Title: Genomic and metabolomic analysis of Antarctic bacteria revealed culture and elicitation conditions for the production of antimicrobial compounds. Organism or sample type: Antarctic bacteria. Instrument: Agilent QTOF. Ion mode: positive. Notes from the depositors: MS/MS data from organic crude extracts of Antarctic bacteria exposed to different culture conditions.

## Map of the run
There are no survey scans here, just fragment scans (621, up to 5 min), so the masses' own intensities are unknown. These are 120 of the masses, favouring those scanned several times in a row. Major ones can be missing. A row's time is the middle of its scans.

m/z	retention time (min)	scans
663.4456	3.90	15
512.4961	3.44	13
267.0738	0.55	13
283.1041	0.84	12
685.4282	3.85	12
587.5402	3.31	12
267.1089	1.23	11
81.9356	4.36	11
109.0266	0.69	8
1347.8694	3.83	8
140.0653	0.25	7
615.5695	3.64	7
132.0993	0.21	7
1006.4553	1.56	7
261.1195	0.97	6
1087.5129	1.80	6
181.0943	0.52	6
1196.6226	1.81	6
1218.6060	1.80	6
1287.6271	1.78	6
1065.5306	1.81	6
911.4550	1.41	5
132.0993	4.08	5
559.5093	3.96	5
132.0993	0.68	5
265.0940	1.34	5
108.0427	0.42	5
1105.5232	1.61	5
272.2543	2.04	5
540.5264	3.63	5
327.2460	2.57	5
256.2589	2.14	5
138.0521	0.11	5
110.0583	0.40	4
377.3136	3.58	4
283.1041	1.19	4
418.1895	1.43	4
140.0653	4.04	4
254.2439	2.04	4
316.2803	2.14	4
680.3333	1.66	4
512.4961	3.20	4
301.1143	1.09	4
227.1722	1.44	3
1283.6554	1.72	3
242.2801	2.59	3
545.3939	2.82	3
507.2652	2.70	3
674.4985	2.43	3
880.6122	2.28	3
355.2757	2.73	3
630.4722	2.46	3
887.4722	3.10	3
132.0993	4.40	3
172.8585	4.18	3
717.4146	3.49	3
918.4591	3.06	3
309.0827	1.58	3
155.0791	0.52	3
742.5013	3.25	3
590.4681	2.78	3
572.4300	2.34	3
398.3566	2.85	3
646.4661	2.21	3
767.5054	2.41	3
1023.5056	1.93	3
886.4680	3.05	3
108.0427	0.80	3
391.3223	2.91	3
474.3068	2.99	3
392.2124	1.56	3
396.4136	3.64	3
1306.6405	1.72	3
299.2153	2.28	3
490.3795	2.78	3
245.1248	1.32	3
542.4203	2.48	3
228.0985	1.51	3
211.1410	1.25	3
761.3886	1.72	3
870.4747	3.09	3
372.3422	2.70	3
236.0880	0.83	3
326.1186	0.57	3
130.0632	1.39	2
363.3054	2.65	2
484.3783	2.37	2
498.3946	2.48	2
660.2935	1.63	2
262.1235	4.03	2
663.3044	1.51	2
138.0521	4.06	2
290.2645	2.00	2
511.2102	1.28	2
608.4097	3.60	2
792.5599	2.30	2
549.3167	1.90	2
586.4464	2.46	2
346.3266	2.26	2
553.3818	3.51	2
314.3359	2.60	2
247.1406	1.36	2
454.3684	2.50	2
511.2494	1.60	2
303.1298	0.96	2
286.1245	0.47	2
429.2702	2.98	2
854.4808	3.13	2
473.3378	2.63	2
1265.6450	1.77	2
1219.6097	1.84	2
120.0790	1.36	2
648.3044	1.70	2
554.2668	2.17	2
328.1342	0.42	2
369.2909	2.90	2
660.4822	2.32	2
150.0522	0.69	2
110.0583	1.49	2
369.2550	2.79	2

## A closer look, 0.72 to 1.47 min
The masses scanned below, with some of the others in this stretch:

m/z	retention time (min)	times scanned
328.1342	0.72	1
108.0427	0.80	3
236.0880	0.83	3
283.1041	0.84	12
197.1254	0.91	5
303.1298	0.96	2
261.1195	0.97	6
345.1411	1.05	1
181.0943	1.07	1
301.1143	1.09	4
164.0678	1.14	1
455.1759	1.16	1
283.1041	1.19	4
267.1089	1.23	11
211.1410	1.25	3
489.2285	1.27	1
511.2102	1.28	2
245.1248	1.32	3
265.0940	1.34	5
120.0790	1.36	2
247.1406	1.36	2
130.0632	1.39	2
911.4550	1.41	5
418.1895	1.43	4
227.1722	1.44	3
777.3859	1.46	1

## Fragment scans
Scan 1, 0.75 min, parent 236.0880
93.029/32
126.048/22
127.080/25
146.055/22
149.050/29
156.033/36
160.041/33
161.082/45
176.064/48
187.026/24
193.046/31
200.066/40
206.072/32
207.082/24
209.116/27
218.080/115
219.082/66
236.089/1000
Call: Losses from the precursor: 2 H2O to 200.066. No formula scored well. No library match.

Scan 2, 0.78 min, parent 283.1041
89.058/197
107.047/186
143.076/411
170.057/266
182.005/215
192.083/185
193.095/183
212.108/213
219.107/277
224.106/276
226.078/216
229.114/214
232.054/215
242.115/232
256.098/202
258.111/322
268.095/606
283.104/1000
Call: Ion formula probably C16H15N2O3+. A better scan would help confirm this. Some main peaks are unassigned, so the spectrum may be mixed.

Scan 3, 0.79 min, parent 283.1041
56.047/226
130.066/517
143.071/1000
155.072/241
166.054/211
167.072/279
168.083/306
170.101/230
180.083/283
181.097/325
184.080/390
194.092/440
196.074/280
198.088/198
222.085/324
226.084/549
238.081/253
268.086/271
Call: Ion formula probably C16H15N2O3+. A better scan would help confirm this.

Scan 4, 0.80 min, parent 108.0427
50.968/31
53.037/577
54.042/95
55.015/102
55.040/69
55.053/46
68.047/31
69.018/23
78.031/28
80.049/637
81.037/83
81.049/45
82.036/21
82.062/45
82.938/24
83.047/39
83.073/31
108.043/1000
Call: Losses from the precursor: CO to 80.049. No formula scored well. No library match.

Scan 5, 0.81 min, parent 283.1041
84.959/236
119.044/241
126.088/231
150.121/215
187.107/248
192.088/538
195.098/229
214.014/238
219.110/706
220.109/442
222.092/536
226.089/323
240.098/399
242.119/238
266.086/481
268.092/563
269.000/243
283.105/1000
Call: Ion formula probably C16H15N2O3+. A better scan would help confirm this. Some main peaks are unassigned, so the spectrum may be mixed.

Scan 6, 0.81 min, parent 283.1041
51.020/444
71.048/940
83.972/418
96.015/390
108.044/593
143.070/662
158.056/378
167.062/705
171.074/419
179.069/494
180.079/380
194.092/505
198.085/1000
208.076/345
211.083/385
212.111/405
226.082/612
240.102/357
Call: Ion formula probably C16H15N2O3+. A better scan would help confirm this. Some main peaks are unassigned, so the spectrum may be mixed.

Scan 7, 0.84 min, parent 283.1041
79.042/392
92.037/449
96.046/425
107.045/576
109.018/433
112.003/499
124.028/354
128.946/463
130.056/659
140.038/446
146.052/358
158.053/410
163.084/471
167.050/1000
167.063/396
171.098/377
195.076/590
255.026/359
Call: Ion formula probably C16H15N2O3+. A better scan would help confirm this. Some main peaks are unassigned, so the spectrum may be mixed.

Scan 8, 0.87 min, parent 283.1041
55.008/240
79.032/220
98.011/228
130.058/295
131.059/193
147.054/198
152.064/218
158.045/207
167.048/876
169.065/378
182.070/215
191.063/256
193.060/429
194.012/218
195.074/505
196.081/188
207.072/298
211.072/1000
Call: Ion formula probably C16H15N2O3+. A better scan would help confirm this. Some main peaks are unassigned, so the spectrum may be mixed.

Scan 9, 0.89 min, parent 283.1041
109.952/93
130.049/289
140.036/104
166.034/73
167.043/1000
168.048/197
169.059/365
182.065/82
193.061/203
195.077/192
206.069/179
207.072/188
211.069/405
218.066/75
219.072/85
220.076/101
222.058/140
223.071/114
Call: Ion formula probably C16H15N2O3+. A better scan would help confirm this.
Fragment ions: 130.049 C5H8NO3+; 167.043 C7H7N2O3+; 169.059 C7H9N2O3+; 193.061 C9H9N2O3+ (loss of C7H6); 195.077 C9H11N2O3+ (loss of C7H4); 220.076 C15H10NO+ (loss of CH5NO2)
Possible structures for C16H14N2O3 [M+H]+ (probability): 26% (1-methyl-5-nitro-3-phenylindol-2-yl)methanol, Cn1c(CO)c(-c2ccccc2)c2cc([N+](=O)[O-])ccc21; 74% something else

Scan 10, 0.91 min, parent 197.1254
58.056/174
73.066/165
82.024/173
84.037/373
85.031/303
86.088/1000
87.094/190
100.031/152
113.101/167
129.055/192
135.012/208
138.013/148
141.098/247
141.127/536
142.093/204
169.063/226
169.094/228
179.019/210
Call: Losses from the precursor: C2H4 to 169.094. No formula scored well. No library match.

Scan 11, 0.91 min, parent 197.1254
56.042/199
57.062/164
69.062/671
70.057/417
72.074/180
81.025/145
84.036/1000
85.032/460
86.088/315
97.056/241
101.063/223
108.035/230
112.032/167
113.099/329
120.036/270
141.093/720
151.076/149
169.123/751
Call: No formula scored well. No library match.

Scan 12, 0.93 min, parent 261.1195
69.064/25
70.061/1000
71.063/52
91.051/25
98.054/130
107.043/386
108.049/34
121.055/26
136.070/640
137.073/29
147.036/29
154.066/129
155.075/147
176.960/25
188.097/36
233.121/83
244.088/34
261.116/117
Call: Composition C14H17N2O3+; not identified further. A better scan would help confirm this. Some main peaks are unassigned, so the spectrum may be mixed.

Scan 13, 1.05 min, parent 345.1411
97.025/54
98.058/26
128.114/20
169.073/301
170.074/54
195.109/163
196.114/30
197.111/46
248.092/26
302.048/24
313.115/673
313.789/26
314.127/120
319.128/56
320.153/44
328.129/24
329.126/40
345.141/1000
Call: C18H21N2O5+; most likely C18H20N2O5 as [M+H]+. No structure assigned. A better scan would help confirm this.
Fragment ions: 313.115 C17H17N2O4+ (loss of CH4O); 319.128 C16H19N2O5+ (loss of C2H2); 345.141 precursor

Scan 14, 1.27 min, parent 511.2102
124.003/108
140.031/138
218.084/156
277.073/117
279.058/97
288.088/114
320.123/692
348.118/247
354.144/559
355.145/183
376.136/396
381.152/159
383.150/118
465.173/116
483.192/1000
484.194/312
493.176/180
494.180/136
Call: Ranked ion formulas (unconfirmed): C24H35N2O8S+, score 0.08. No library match.

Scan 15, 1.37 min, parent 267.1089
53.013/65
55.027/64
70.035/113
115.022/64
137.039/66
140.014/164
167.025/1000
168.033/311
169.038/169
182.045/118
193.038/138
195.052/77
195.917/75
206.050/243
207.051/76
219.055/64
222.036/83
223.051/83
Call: Ion formula probably C16H15N2O2+. A better scan would help confirm this.

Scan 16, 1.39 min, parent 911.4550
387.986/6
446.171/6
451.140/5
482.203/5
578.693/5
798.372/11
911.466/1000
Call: C46H64N8NaO10+; most likely C46H64N8O10 as [M+Na]+. No structure assigned. This ion alone may not settle the call.

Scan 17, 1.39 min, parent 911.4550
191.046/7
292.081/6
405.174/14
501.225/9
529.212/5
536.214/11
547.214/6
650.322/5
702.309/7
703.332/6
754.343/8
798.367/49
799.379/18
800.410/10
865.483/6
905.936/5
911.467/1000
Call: C46H64N8NaO10+; most likely C46H64N8O10 as [M+Na]+. No structure assigned. This ion alone may not settle the call.

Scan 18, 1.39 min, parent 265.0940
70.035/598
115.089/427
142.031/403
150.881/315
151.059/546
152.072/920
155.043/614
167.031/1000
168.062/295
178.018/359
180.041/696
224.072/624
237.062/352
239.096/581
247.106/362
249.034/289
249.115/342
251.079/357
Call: Ion formula probably C16H13N2O2+. A better scan would help confirm this.

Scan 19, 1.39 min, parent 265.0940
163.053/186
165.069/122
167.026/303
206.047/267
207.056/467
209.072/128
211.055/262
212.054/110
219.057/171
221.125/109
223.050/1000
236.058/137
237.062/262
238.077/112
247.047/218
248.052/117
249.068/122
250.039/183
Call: C16H13N2O2+; most likely C16H12N2O2 as [M+H]+. No structure assigned. A better scan would help confirm this.
Fragment ions: 163.053 C13H7+; 165.069 C13H9+; 207.056 C13H7N2O+ (loss of C3H6O); 209.072 C13H9N2O+ (loss of C3H4O); 223.050 C13H7N2O2+ (loss of C3H6); 249.068 C15H9N2O2+ (loss of CH4)
Possible structures for C16H12N2O2 [M+H]+ (probability): 35% Perlolyrine, OCc1ccc(-c2nccc3c2[nH]c2ccccc23)o1; 6% OCc1ccc(-c2nccc3[nH]c4ccccc4c23)o1; 59% something else

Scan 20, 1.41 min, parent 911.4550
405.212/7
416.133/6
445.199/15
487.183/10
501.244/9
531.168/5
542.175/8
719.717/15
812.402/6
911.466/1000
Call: C46H64N8NaO10+; most likely C46H64N8O10 as [M+Na]+. No structure assigned. Class: Carboxylic acids and derivatives. This ion alone may not settle the call.

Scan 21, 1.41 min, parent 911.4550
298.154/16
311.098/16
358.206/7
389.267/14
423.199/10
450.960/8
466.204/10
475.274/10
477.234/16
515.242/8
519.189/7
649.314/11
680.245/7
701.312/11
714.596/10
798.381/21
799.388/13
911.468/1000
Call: C46H64N8NaO10+; most likely C46H64N8O10 as [M+Na]+. No structure assigned. Class: Carboxylic acids and derivatives. This ion alone may not settle the call.

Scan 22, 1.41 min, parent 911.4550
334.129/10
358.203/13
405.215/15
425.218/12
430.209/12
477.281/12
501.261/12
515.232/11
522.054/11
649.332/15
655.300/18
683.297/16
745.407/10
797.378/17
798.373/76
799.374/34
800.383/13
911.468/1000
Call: C46H64N8NaO10+; most likely C46H64N8O10 as [M+Na]+. No structure assigned. Class: Carboxylic acids and derivatives. This ion alone may not settle the call.

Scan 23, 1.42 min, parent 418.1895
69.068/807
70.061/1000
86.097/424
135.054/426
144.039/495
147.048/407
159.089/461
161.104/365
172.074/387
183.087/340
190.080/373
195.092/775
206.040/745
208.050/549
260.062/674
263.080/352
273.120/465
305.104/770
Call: Small ions: 86.097 C5H12N+, 69.068 C5H9+. Possible markers: 86.097 (leucine or isoleucine immonium). No formula scored well. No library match.

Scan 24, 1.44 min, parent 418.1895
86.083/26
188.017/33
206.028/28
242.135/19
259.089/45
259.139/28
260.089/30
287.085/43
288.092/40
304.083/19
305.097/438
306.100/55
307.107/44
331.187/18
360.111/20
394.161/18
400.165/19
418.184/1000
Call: No formula scored well. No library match.

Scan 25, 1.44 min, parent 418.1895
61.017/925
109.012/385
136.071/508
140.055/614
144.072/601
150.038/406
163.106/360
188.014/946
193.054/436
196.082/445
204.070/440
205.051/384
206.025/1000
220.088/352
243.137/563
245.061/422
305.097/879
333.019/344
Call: Small ions: 163.106 C6H15N2O3+. Ranked ion formulas (unconfirmed): C20H28N5O3S+, score 0.09. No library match.

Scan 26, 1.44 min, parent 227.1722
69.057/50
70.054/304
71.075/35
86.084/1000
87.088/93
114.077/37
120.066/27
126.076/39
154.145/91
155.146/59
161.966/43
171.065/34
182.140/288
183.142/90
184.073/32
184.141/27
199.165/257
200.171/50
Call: Ion formula probably C12H23N2O2+. A better scan would help confirm this.

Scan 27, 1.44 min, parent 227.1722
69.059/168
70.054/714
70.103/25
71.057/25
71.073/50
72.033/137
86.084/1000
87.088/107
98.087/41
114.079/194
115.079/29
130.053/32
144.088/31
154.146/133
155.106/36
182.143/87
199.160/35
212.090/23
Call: Ion formula probably C12H23N2O2+. A better scan would help confirm this.
Possible structures for C12H22N2O2 [M+H]+ (probability): 10% Cyclo-(Leu-Ile), CCC(C)C1N=C(O)C(CC(C)C)N=C1O; 5% Cyclo(L-leucyl-leucyl), CC(C)CC1NC(=O)C(CC(C)C)NC1=O; 85% something else

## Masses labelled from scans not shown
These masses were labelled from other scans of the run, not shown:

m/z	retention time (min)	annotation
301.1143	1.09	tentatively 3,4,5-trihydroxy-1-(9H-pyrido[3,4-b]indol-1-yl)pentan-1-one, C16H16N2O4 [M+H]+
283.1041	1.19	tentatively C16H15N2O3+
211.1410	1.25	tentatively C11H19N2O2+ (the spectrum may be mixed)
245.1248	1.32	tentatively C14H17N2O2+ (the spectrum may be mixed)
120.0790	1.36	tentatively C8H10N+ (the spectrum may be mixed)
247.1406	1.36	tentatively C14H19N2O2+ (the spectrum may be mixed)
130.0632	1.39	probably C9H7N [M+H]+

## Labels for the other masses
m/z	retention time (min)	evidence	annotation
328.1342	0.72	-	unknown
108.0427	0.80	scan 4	unknown
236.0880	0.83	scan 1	unknown
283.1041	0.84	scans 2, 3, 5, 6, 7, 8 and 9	tentatively C16H15N2O3+ (the spectrum may be mixed)
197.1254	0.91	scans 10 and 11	unknown
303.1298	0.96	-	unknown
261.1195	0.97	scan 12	probably C14H17N2O3+ (the spectrum may be mixed)
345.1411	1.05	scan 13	probably C18H20N2O5 [M+H]+
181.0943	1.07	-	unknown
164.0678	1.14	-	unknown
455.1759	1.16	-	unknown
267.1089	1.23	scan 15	tentatively C16H15N2O2+
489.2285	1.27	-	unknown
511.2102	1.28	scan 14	unknown
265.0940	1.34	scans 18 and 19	probably C16H12N2O2 [M+H]+
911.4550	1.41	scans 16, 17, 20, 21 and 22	probably C46H64N8O10 [M+Na]+
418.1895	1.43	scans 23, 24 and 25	unknown
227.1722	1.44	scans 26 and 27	tentatively C12H23N2O2+
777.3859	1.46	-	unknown